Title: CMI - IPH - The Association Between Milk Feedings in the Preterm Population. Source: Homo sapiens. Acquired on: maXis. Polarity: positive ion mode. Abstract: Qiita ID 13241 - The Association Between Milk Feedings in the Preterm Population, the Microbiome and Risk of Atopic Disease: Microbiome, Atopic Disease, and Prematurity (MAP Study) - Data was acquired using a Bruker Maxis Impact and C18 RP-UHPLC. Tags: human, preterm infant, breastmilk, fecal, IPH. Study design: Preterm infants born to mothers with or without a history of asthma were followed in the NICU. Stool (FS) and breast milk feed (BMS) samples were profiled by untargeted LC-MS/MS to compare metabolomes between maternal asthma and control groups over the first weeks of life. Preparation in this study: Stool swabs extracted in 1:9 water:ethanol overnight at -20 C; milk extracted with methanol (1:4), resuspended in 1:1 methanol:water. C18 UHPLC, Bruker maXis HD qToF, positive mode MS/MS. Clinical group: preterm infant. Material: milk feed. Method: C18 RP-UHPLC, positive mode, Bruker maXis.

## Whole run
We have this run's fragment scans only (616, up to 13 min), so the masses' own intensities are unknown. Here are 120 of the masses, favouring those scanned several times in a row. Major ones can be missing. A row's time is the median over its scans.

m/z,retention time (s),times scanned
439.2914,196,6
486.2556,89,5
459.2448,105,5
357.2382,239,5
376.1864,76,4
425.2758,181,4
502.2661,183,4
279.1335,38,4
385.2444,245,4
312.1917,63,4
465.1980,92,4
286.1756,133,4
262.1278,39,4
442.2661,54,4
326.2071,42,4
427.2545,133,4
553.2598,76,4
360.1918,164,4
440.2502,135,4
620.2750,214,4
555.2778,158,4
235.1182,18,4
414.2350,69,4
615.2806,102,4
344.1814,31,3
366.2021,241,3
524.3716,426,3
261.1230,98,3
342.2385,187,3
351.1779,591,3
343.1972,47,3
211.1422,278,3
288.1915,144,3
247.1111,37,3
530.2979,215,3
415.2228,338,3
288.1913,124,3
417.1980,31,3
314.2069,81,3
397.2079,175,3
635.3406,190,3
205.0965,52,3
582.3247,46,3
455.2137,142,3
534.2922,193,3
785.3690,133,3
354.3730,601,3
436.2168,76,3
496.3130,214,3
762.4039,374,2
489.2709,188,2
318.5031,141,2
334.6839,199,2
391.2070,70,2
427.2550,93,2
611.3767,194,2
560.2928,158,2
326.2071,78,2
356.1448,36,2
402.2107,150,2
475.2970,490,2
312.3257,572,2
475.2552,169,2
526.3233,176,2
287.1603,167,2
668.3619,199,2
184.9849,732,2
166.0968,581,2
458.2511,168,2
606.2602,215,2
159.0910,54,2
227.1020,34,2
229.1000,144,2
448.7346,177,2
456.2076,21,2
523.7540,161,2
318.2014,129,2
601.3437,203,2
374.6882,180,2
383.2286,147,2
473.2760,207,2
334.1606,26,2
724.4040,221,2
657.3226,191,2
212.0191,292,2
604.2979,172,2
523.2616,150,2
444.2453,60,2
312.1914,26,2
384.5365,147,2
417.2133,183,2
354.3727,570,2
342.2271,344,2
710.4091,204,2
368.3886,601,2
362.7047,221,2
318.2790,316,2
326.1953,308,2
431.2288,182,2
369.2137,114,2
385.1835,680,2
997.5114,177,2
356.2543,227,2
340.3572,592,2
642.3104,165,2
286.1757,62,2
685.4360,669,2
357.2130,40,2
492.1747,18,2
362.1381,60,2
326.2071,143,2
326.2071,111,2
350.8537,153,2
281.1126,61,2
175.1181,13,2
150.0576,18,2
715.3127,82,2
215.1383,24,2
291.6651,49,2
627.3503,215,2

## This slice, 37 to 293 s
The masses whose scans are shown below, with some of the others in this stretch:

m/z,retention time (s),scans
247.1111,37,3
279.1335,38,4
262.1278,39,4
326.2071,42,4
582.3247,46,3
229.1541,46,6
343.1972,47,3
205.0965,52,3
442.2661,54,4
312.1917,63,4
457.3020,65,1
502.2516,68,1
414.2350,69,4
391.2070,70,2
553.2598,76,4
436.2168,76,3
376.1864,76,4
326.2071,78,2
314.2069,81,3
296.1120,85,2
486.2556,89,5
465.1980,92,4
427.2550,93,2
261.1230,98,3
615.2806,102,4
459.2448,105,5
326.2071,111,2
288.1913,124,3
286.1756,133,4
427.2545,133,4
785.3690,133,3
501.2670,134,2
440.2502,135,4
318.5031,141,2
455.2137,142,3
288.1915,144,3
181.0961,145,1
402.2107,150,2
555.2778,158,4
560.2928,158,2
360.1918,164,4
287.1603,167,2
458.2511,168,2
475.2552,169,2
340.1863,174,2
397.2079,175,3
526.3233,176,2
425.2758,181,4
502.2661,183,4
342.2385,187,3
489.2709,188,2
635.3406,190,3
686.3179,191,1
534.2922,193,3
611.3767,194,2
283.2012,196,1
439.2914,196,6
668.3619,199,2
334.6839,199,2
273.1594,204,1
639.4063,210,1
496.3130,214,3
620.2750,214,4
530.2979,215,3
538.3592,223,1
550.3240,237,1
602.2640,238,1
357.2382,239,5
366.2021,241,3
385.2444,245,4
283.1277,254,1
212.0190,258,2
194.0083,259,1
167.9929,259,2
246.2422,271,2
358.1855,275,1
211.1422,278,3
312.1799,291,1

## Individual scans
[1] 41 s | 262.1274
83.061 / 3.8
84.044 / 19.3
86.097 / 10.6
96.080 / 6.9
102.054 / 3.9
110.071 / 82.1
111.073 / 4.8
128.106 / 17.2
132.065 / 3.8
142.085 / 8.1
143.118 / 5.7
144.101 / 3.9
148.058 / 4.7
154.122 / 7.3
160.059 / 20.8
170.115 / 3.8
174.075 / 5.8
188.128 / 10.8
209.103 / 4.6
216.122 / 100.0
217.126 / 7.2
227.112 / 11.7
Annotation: Ion C11H20NO6+, likely [M+H]+ of C11H19NO6; structure open. Class: Carboxylic acids and derivatives.
Assigned peaks: 84.044 C4H6NO+ | 86.097 C5H12N+ | 96.080 C6H10N+ | 128.106 C7H14NO+ | 142.085 C7H12NO2+ | 154.122 C9H16NO+ | 160.059 C6H10NO4+ | 174.075 C7H12NO4+ | 188.128 C9H18NO3+ | 216.122 C10H18NO4+
Ranked candidates for C11H19NO6 [M+H]+: Leucinopine, CC(C)CC(NC(CCC(=O)O)C(=O)O)C(=O)O, p=8% | Isoleucinopine, CCC(C)C(NC(CCC(=O)O)C(=O)O)C(=O)O, p=4% | none of these, p=88%

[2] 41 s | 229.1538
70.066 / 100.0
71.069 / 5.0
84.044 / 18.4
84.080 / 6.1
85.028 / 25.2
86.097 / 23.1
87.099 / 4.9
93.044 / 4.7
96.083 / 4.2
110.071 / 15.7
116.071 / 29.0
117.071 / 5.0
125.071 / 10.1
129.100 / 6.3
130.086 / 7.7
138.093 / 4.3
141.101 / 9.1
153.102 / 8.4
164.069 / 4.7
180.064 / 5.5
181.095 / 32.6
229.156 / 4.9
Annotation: Ion C11H21N2O3+, likely [M+H]+ of C11H20N2O3; structure open. Class: Carboxylic acids and derivatives.
Assigned peaks: 70.066 C4H8N+ | 84.044 C4H6NO+ | 84.080 C5H10N+ | 85.028 C4H5O2+ | 86.097 C5H12N+ | 93.044 C5H5N2+ | 116.071 C5H10NO2+ | 125.071 C6H9N2O+ | 130.086 C6H12NO2+ | 141.101 C7H13N2O+ | 153.102 C8H13N2O+ | 229.156 C11H21N2O3+ precursor
Ranked candidates for C11H20N2O3 [M+H]+: Leucylproline, CC(C)CC(N)C(=O)N1CCCC1C(=O)O, p=11% | H-Ile-Pro-OH, CCC(C)C(N)C(=O)N1CCCC1C(=O)O, p=5% | Pro-ile, CCC(C)C(NC(=O)C1CCCN1)C(=O)O, p=4% | none of these, p=80%

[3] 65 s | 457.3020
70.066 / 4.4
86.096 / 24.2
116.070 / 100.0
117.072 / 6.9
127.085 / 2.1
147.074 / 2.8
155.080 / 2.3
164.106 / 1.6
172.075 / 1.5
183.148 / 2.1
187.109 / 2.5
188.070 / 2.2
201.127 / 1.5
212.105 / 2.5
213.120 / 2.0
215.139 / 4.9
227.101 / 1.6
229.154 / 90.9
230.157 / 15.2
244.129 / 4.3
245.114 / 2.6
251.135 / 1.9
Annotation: The ion is C22H41N4O6+. Class: Carboxylic acids and derivatives.
Assigned peaks: 86.096 C5H12N+ | 116.070 C5H10NO2+ | 215.139 C10H19N2O3+ | 229.154 C11H21N2O3+ | 244.129 C10H18N3O4+

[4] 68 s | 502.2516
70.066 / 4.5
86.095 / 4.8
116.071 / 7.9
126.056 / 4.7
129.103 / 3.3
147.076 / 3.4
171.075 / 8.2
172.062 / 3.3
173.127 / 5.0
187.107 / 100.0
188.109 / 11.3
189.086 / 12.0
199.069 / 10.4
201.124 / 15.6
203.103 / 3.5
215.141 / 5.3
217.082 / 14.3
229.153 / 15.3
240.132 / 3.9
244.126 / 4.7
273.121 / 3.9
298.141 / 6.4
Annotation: Ion C21H36N5O9+, likely [M+H]+ of C21H35N5O9; structure open.
Assigned peaks: 70.066 C4H8N+ | 86.095 C5H12N+ | 116.071 C5H10NO2+ | 126.056 C6H8NO2+ | 171.075 C7H11N2O3+ | 173.127 C8H17N2O2+ | 187.107 C8H15N2O3+ | 189.086 C7H13N2O4+ | 201.124 C9H17N2O3+ | 217.082 C8H13N2O5+ | 244.126 C5H18N5O6+ | 298.141 C18H20NO3+

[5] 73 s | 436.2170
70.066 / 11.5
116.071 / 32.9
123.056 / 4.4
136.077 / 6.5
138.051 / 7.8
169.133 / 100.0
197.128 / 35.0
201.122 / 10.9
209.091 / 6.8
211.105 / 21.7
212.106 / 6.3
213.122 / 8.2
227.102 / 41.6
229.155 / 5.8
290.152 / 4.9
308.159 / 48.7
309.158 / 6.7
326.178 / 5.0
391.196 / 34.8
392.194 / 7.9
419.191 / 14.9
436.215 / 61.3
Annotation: Ion C18H31N5NaO6+, likely [M+Na]+ of C18H31N5O6; structure open. Class: Polypeptides.
Assigned peaks: 70.066 C4H8N+ | 116.071 C5H10NO2+ | 169.133 C9H17N2O+ | 197.128 C10H17N2O2+ | 201.122 C9H17N2O3+ | 209.091 C10H13N2O3+ | 211.105 C8H16N2NaO3+ | 213.122 C10H17N2O3+ | 326.178 C12H25N5NaO4+ | 391.196 C17H28N4NaO5+ | 419.191 C18H28N4NaO6+ | 436.215 C18H31N5NaO6+ precursor

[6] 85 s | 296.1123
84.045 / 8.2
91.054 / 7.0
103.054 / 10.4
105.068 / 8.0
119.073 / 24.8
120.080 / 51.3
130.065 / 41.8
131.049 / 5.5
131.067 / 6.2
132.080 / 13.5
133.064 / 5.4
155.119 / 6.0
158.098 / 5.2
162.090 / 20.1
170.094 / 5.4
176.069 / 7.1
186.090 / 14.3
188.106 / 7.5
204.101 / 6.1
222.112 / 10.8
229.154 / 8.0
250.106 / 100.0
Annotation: Ion C14H18NO6+, likely [M+H]+ of C14H17NO6; structure open. Class: Carboxylic acids and derivatives.
Assigned peaks: 91.054 C7H7+ | 103.054 C8H7+ | 119.073 C8H9N+• | 120.080 C8H10N+ | 130.065 C9H8N+ | 131.049 C9H7O+ | 132.080 C9H10N+ | 133.064 C9H9O+ | 162.090 C10H12NO+ | 176.069 C10H10NO2+ | 186.090 C12H12NO+ | 188.106 C12H14NO+ | 204.101 C12H14NO2+ | 222.112 C12H16NO3+ | 250.106 C13H16NO4+
Ranked candidates for C14H17NO6 [M+H]+: 2-[[(1R)-1-carboxy-2-phenylethyl]amino]pentanedioic acid, O=C(O)CCC(NC(Cc1ccccc1)C(=O)O)C(=O)O, p=11% | none of these, p=89%

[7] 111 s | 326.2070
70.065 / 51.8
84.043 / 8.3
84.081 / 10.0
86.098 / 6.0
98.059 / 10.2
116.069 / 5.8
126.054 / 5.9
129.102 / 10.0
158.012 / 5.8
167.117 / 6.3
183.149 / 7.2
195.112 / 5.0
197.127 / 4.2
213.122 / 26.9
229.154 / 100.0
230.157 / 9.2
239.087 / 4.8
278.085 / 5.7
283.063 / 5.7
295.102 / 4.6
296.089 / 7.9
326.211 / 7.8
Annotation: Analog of diprotin A (CCC(C)C(N)C(=O)N1CCCC1C(=O)NC(C(=O)O)C(C)CC); mass difference -16.0313, -CH4. 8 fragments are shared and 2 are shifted. Likely C16H27N3O4, observed as [M+H]+. The scaffold is a hypothesis.
Assigned peaks: 70.065 C4H8N+ | 84.043 C4H6NO+ | 84.081 C5H10N+ | 98.059 C5H8NO+ | 116.069 C5H10NO2+ | 126.054 C6H8NO2+ | 129.102 C6H13N2O+ | 167.117 C9H15N2O+ | 183.149 C10H19N2O+ | 195.112 C10H15N2O2+ | 213.122 C10H17N2O3+ | 229.154 C11H21N2O3+

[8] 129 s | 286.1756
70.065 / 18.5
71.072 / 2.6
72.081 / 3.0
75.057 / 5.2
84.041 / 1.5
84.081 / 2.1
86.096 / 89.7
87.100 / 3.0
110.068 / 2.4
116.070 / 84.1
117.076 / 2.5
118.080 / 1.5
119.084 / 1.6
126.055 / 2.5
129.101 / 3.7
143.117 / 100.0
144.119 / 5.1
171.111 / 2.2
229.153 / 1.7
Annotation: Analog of Valylproline (CC(C)C(N)C(=O)N1CCCC1C(=O)O); mass difference +71.0371, +C3H5NO. (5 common, 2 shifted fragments) So [M+H]+ of C13H23N3O4. The link is tentative.
Assigned peaks: 70.065 C4H8N+ | 72.081 C4H10N+ | 84.081 C5H10N+ | 86.096 C5H12N+ | 116.070 C5H10NO2+ | 129.101 C6H13N2O+ | 143.117 C7H15N2O+

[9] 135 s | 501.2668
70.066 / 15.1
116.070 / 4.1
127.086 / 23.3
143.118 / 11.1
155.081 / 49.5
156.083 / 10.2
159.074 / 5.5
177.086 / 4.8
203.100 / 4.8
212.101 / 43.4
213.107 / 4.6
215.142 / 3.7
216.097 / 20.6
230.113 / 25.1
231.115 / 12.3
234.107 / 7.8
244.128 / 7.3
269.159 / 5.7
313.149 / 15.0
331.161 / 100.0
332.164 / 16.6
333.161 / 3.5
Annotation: Ion C21H37N6O8+, likely [M+H]+ of C21H36N6O8; structure open. Class: Polypeptides.
Assigned peaks: 70.066 C4H8N+ | 116.070 C5H10NO2+ | 127.086 C6H11N2O+ | 143.118 C7H15N2O+ | 155.081 C7H11N2O2+ | 177.086 C6H13N2O4+ | 212.101 C9H14N3O3+ | 216.097 C8H14N3O4+ | 230.113 C9H16N3O4+ | 234.107 C8H16N3O5+ | 244.128 C10H18N3O4+ | 313.149 C13H21N4O5+ | 331.161 C13H23N4O6+

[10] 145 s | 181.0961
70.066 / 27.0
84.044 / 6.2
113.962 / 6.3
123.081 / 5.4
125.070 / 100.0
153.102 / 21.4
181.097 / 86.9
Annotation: The ion is C9H13N2O2+. May be an in-source fragment.
Assigned peaks: 84.044 C4H6NO+ | 123.081 C8H11O+ | 125.070 C6H9N2O+ | 153.102 C8H13N2O+ | 181.097 C9H13N2O2+ precursor

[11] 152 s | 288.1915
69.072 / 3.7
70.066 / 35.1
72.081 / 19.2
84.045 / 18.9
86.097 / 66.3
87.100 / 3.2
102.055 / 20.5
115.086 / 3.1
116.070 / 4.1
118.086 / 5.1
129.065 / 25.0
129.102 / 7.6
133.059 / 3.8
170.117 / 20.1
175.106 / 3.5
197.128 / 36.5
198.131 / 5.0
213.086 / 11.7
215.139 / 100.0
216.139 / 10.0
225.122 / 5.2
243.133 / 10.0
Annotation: Ion C13H26N3O4+, likely [M+H]+ of C13H25N3O4; structure open.
Assigned peaks: 70.066 C4H8N+ | 72.081 C4H10N+ | 84.045 C4H6NO+ | 86.097 C5H12N+ | 102.055 C4H8NO2+ | 116.070 C5H10NO2+ | 118.086 C5H12NO2+ | 129.065 C5H9N2O2+ | 129.102 C6H13N2O+ | 170.117 C9H16NO2+ | 197.128 C10H17N2O2+ | 215.139 C10H19N2O3+ | 225.122 C11H17N2O3+ | 243.133 C11H19N2O4+
Ranked candidates for C13H25N3O4 [M+H]+: Ile-Gly-Val, CCC(C)C(N)C(=O)NCC(=O)NC(C(=O)O)C(C)C, p=13% | none of these, p=87%

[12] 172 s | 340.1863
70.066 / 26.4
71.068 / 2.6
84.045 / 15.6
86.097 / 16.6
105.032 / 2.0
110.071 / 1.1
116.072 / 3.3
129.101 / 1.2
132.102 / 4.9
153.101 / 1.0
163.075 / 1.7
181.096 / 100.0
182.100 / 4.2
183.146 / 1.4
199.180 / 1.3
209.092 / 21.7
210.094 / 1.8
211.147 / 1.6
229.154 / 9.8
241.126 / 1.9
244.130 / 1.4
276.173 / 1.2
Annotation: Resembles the [M+H]+ spectrum of PyroGlu-Pro (O=C1CCC(C(=O)N2CCCC2C(=O)O)N1, m/z 227.1026); the precursor differs by +C6H11NO. (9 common, 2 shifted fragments) Formula C16H25N3O5, [M+H]+. The scaffold is a hypothesis.
Assigned peaks: 70.066 C4H8N+ | 84.045 C4H6NO+ | 86.097 C5H12N+ | 181.096 C9H13N2O2+ | 199.180 C11H23N2O+ | 209.092 C10H13N2O3+ | 229.154 C11H21N2O3+

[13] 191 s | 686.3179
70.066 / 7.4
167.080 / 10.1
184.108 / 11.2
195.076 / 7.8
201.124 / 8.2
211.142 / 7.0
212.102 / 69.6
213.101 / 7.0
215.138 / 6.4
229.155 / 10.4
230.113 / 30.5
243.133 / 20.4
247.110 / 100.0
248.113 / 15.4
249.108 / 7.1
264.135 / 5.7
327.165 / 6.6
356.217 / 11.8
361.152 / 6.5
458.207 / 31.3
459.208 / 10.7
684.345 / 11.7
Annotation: Ion C29H48N7O10S+, likely [M+H]+ of C29H47N7O10S; structure open.
Assigned peaks: 167.080 C8H11N2O2+ | 184.108 C8H14N3O2+ | 195.076 C9H11N2O3+ | 212.102 C9H14N3O3+ | 215.138 C10H19N2O3+ | 229.155 C11H21N2O3+

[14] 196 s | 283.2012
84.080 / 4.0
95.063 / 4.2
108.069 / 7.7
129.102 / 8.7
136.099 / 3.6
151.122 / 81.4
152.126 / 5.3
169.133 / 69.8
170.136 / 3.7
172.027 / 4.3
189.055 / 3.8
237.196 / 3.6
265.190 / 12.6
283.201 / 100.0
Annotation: Best formula C15H26N2O3 as [M+H]+; not identified further.
Assigned peaks: 84.080 C5H10N+ | 129.102 C6H13N2O+ | 151.122 C9H15N2+ | 169.133 C9H17N2O+ | 237.196 C14H25N2O+ | 265.190 C15H25N2O2+ | 283.201 C15H27N2O3+ precursor

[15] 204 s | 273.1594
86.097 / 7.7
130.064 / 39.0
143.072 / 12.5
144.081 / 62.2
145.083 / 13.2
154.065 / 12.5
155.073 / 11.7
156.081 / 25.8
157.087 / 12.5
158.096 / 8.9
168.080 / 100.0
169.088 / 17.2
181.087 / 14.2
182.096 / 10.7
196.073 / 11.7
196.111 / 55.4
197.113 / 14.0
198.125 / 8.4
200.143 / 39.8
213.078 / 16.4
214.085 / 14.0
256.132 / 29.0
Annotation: Ion C16H21N2O2+, likely [M+H]+ of C16H20N2O2; structure open.
Assigned peaks: 86.097 C5H12N+ | 130.064 C9H8N+ | 143.072 C10H9N+• | 144.081 C10H10N+ | 154.065 C11H8N+ | 155.073 C11H9N+• | 156.081 C11H10N+ | 158.096 C11H12N+ | 168.080 C12H10N+ | 169.088 C12H11N+• | 181.087 C13H11N+• | 182.096 C13H12N+ | 196.111 C14H14N+ | 200.143 C14H18N+ | 213.078 C13H11NO2+• | 214.085 C13H12NO2+ | 256.132 C16H18NO2+
Ranked candidates for C16H20N2O2 [M+H]+: CC(C)CC1NC(C(=O)O)Cc2c1[nH]c1ccccc21, p=25% | CCCCC1NC(C(=O)O)Cc2c1[nH]c1ccccc21, p=6% | CC(C)=CCc1[nH]c2ccccc2c1CC(N)C(=O)O, p=4% | none of these, p=65%

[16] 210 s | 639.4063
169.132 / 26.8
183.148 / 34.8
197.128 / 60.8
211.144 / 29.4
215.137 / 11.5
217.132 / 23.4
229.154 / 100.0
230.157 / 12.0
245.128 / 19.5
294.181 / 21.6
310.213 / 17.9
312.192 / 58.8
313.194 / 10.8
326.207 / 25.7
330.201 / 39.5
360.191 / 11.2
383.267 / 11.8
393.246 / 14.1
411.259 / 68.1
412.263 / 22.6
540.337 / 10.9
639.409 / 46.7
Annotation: Ion C31H55N6O8+, likely [M+H]+ of C31H54N6O8; structure open.
Assigned peaks: 169.132 C9H17N2O+ | 183.148 C10H19N2O+ | 197.128 C10H17N2O2+ | 211.144 C11H19N2O2+ | 215.137 C10H19N2O3+ | 217.132 C13H17N2O+ | 229.154 C11H21N2O3+ | 245.128 C14H17N2O2+ | 294.181 C15H24N3O3+ | 312.192 C15H26N3O4+ | 326.207 C16H28N3O4+ | 330.201 C15H28N3O5+ | 360.191 C19H26N3O4+ | 383.267 C24H35N2O2+ | 411.259 C20H35N4O5+ | 540.337 C26H46N5O7+ | 639.409 C31H55N6O8+ precursor

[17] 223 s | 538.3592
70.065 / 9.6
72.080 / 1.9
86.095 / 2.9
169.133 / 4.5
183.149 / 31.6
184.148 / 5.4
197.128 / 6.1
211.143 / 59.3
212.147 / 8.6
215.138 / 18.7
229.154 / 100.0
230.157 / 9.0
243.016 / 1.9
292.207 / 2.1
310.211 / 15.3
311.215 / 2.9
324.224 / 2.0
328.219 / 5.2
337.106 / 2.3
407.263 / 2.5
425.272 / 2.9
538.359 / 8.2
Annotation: Ion C27H48N5O6+, likely [M+H]+ of C27H47N5O6; structure open.
Assigned peaks: 70.065 C4H8N+ | 169.133 C9H17N2O+ | 183.149 C10H19N2O+ | 197.128 C10H17N2O2+ | 211.143 C11H19N2O2+ | 215.138 C10H19N2O3+ | 229.154 C11H21N2O3+ | 310.211 C16H28N3O3+ | 328.219 C11H30N5O6+ | 538.359 C27H48N5O6+ precursor

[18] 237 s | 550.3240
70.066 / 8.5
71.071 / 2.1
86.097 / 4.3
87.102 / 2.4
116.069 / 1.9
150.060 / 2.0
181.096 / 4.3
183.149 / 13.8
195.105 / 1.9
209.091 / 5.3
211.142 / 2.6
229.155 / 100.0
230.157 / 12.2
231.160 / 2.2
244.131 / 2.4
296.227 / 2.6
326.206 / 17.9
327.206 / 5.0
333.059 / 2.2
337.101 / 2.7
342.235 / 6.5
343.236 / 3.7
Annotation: Ion C27H44N5O7+, likely [M+H]+ of C27H43N5O7; structure open.
Assigned peaks: 86.097 C5H12N+ | 181.096 C9H13N2O2+ | 183.149 C10H19N2O+ | 209.091 C10H13N2O3+ | 229.155 C11H21N2O3+ | 326.206 C16H28N3O4+ | 327.206 C20H27N2O2+

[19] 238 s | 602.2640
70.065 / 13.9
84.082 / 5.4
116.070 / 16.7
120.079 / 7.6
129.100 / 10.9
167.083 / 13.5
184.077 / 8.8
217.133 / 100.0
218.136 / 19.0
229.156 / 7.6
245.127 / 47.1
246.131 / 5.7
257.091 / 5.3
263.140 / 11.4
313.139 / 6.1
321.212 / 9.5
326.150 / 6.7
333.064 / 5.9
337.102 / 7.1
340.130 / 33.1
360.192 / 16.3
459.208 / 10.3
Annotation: Ion C29H40N5O7S+, likely [M+H]+ of C29H39N5O7S; structure open.
Assigned peaks: 70.065 C4H8N+ | 116.070 C5H10NO2+ | 120.079 C8H10N+ | 217.133 C13H17N2O+ | 245.127 C14H17N2O2+ | 321.212 C13H29N4O5+ | 333.064 C14H13N4O4S+ | 337.102 C15H17N2O7+
Ranked candidates for C29H39N5O7S [M+H]+: CSCCC(NC(=O)C1CCC(=O)N1)C(=O)N1CCCC1C(=O)NC(Cc1ccccc1)C(=O)N1CCCC1C(=O)O (in silico), p=22% | none of these, p=78%

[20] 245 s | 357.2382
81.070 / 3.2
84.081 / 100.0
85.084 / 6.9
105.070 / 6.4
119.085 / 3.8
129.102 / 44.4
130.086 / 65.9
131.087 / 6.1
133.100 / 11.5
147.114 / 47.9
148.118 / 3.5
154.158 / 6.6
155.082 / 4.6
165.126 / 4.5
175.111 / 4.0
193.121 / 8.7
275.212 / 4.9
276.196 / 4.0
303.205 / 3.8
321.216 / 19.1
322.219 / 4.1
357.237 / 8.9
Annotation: Ion C18H33N2O5+, likely [M+H]+ of C18H32N2O5; structure open.
Assigned peaks: 84.081 C5H10N+ | 105.070 C8H9+ | 129.102 C6H13N2O+ | 130.086 C6H12NO2+ | 133.100 C10H13+ | 154.158 C10H20N+ | 155.082 C7H11N2O2+ | 165.126 C11H17O+ | 175.111 C12H15O+ | 193.121 C12H17O2+ | 275.212 C17H27N2O+ | 276.196 C17H26NO2+ | 321.216 C18H29N2O3+ | 357.237 C18H33N2O5+ precursor

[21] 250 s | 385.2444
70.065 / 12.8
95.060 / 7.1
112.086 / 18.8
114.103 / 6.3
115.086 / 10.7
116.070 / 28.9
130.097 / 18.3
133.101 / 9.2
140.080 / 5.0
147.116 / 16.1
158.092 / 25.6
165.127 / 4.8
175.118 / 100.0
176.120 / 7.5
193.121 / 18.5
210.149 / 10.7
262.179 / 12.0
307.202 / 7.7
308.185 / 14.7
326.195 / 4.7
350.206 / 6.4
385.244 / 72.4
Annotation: Ion C18H33N4O5+, likely [M+H]+ of C18H32N4O5; structure open. Class: Carboxylic acids and derivatives.
Assigned peaks: 70.065 C4H8N+ | 95.060 C5H7N2+ | 112.086 C5H10N3+ | 115.086 C5H11N2O+ | 116.070 C5H10NO2+ | 130.097 C5H12N3O+ | 133.101 C10H13+ | 140.080 C6H10N3O+ | 147.116 C11H15+ | 158.092 C6H12N3O2+ | 165.127 C11H17O+ | 175.118 C6H15N4O2+ | 193.121 C12H17O2+ | 210.149 C12H20NO2+ | 262.179 C16H24NO2+ | 307.202 C17H27N2O3+ | 308.185 C17H26NO4+ | 326.195 C17H28NO5+ | 350.206 C18H28N3O4+ | 385.244 C18H33N4O5+ precursor

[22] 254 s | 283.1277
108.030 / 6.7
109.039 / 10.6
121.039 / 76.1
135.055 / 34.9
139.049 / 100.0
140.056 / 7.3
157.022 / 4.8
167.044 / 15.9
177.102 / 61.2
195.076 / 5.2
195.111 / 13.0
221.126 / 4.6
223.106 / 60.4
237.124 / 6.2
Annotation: Ion C13H19N2O5+, likely [M+H]+ of C13H18N2O5; structure open. Class: Carboxylic acids and derivatives.
Assigned peaks: 109.039 C5H5N2O+ | 121.039 C6H5N2O+ | 135.055 C7H7N2O+ | 139.049 C6H7N2O2+ | 167.044 C7H7N2O3+ | 177.102 C10H13N2O+ | 195.076 C9H11N2O3+ | 195.111 C10H15N2O2+ | 221.126 C12H17N2O2+ | 223.106 C11H15N2O3+

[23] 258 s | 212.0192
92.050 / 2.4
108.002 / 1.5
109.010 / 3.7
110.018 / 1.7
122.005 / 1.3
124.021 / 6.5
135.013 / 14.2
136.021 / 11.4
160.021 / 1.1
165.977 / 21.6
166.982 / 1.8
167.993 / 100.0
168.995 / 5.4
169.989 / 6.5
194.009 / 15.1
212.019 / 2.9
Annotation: [M+H]+ of C9H9NOS2, probably 2-(1,3-benzothiazol-2-ylsulfanyl)ethanol, OCCSc1nc2ccccc2s1. Class: Benzothiazoles.
Assigned peaks: 124.021 C6H6NS+ | 135.013 C7H5NS+• | 136.021 C7H6NS+ | 165.977 C7H4NS2+ | 167.993 C7H6NS2+ | 194.009 C9H8NS2+ | 212.019 C9H10NOS2+ precursor
Ranked candidates for C9H9NOS2 [M+H]+: 2-(1,3-benzothiazol-2-ylsulfanyl)ethanol, OCCSc1nc2ccccc2s1, p=73% | 1-(1,3-benzothiazol-2-ylsulfanyl)ethanol, CC(O)Sc1nc2ccccc2s1, p=3% | 2-(2,1-benzothiazol-3-ylsulfanyl)ethanol, OCCSc1snc2ccccc12, p=3% | none of these, p=21%

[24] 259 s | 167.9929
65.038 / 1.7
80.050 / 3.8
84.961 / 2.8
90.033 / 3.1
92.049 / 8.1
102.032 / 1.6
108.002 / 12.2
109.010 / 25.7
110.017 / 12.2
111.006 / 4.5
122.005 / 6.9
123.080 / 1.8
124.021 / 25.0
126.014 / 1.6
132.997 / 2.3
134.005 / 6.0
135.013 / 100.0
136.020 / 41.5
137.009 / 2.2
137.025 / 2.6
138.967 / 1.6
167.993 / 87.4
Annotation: [M+H]+, C7H5NS2, S=c1[nH]c2ccccc2s1, 2-Mercaptobenzothiazole [level 2].
Assigned peaks: 65.038 C5H5+ | 90.033 C6H4N+ | 92.049 C6H6N+ | 108.002 C6H4S+• | 109.010 C6H5S+ | 124.021 C6H6NS+ | 134.005 C7H4NS+ | 135.013 C7H5NS+• | 136.020 C7H6NS+ | 167.993 C7H6NS2+ precursor

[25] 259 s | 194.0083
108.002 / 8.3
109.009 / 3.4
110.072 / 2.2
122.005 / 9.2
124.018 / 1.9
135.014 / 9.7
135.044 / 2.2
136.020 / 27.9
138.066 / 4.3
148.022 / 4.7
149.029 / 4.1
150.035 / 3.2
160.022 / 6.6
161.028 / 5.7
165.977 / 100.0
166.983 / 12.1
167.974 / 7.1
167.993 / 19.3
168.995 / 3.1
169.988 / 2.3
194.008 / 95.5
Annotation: Comes out with scan 23, and together they fit one molecule, C9H9NOS2, as [M+H]+ there and [M+H-H2O]+ here. The ion is then C9H8NS2+.
Assigned peaks: 122.005 C6H4NS+ | 136.020 C7H6NS+ | 148.022 C8H6NS+ | 160.022 C9H6NS+ | 165.977 C7H4NS2+ | 167.993 C7H6NS2+ | 194.008 C9H8NS2+ precursor

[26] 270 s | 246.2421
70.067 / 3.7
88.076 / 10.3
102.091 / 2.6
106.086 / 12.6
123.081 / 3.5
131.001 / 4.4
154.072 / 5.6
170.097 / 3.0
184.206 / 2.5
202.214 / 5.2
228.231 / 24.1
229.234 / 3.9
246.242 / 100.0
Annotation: The ion is C14H32NO2+.
Assigned peaks: 184.206 C12H26N+ | 228.231 C14H30NO+ | 246.242 C14H32NO2+ precursor

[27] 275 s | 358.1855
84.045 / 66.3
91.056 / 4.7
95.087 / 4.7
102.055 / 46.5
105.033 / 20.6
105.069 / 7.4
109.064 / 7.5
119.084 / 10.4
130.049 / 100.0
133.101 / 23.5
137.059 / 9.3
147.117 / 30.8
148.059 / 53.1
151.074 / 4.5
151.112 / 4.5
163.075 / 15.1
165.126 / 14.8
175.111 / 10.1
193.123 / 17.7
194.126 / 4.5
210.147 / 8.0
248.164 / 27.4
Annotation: The ion is C17H28NO7+. Class: Carboxylic acids and derivatives.
Assigned peaks: 84.045 C4H6NO+ | 102.055 C4H8NO2+ | 105.033 C7H5O+ | 105.069 C8H9+ | 109.064 C7H9O+ | 119.084 C9H11+ | 130.049 C5H8NO3+ | 133.101 C10H13+ | 137.059 C8H9O2+ | 147.117 C11H15+ | 148.059 C5H10NO4+ | 151.074 C9H11O2+ | 151.112 C10H15O+ | 163.075 C10H11O2+ | 165.126 C11H17O+ | 175.111 C12H15O+ | 210.147 C12H20NO2+ | 248.164 C15H22NO2+

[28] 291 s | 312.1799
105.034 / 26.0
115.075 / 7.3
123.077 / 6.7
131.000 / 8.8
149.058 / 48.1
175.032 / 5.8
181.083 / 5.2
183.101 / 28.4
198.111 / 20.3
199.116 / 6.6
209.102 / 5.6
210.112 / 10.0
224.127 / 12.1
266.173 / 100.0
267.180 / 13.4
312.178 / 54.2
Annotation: Best ion formula, uncertain: C16H26NO5+. Another ion of the same compound would help confirm this.
Assigned peaks: 105.034 C7H5O+ | 115.075 C6H11O2+ | 149.058 C9H9O2+ | 183.101 C10H15O3+ | 198.111 C10H16NO3+ | 210.112 C11H16NO3+ | 224.127 C12H18NO3+ | 266.173 C15H24NO3+ | 267.180 C15H25NO3+• | 312.178 C16H26NO5+ precursor

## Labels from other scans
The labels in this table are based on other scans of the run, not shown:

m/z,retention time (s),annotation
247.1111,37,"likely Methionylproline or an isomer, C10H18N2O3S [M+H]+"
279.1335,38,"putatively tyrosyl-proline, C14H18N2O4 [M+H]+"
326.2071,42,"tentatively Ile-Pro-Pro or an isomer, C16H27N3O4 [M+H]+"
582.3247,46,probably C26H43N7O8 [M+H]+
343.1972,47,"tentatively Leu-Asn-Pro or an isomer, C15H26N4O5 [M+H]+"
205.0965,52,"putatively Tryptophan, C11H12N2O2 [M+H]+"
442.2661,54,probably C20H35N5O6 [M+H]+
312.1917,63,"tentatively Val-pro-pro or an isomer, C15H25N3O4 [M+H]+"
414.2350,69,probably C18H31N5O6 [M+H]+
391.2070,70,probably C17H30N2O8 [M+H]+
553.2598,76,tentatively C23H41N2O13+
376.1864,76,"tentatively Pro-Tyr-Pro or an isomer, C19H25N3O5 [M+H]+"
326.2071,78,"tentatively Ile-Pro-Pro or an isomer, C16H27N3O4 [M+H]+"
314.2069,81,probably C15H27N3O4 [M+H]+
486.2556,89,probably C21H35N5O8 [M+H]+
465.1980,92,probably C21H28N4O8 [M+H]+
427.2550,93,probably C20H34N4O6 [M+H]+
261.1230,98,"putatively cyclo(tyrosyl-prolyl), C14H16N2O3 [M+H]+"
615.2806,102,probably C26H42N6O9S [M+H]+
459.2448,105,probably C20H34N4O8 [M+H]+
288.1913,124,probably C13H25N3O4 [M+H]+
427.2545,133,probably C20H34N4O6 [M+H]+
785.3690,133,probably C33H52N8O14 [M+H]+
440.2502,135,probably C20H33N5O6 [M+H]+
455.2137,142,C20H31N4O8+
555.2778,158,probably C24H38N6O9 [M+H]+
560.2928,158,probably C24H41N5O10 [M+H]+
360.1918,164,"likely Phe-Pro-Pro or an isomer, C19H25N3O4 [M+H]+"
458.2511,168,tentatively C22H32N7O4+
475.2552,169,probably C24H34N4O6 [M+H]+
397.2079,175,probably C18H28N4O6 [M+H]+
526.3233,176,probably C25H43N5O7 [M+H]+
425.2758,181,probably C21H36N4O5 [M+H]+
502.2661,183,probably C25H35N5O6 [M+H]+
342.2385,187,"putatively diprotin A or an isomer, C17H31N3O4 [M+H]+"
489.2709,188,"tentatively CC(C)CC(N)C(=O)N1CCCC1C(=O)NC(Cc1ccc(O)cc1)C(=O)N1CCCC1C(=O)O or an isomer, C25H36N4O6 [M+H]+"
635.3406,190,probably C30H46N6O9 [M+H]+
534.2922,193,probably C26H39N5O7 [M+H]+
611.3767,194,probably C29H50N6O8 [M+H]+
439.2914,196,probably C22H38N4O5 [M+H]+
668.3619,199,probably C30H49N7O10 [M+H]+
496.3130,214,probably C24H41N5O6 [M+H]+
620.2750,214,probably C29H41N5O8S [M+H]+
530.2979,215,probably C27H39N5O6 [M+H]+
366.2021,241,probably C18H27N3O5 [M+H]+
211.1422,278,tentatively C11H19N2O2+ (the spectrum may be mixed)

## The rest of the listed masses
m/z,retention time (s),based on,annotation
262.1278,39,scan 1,probably C11H19NO6 [M+H]+
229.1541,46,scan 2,probably C11H20N2O3 [M+H]+
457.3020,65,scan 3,C22H41N4O6+
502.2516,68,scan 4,probably C21H35N5O9 [M+H]+
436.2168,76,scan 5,probably C18H31N5O6 [M+Na]+
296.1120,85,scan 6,probably C14H17NO6 [M+H]+
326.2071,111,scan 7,probably C16H27N3O4 [M+H]+
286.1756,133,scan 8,probably C13H23N3O4 [M+H]+
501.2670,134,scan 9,probably C21H36N6O8 [M+H]+
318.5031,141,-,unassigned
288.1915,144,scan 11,probably C13H25N3O4 [M+H]+
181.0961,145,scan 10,C9H13N2O2+
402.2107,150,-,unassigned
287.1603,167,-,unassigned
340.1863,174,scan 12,probably C16H25N3O5 [M+H]+
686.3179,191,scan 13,probably C29H47N7O10S [M+H]+
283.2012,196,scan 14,probably C15H26N2O3 [M+H]+
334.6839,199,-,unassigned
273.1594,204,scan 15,probably C16H20N2O2 [M+H]+
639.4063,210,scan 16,probably C31H54N6O8 [M+H]+
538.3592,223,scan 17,probably C27H47N5O6 [M+H]+
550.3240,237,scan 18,probably C27H43N5O7 [M+H]+
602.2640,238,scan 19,probably C29H39N5O7S [M+H]+
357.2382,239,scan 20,probably C18H32N2O5 [M+H]+
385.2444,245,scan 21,probably C18H32N4O5 [M+H]+
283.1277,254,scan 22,probably C13H18N2O5 [M+H]+
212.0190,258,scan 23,"likely 2-(1,3-benzothiazol-2-ylsulfanyl)ethanol, C9H9NOS2 [M+H]+, usually a lab contaminant"
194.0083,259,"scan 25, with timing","probably [M+H-H2O]+ of the molecule that gives 212.0190 (likely 2-(1,3-benzothiazol-2-ylsulfanyl)ethanol), usually a lab contaminant"
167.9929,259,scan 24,"putatively 2-Mercaptobenzothiazole, C7H5NS2 [M+H]+, usually a lab contaminant"
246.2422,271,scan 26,C14H32NO2+
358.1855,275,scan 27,C17H28NO7+
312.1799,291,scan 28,tentatively C16H26NO5+

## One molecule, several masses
- At 258 s, 2 masses probably come from one molecule, likely 2-(1,3-benzothiazol-2-ylsulfanyl)ethanol (C9H9NOS2), usually a lab contaminant: 212.0190 [M+H]+ and 194.0083 [M+H-H2O]+.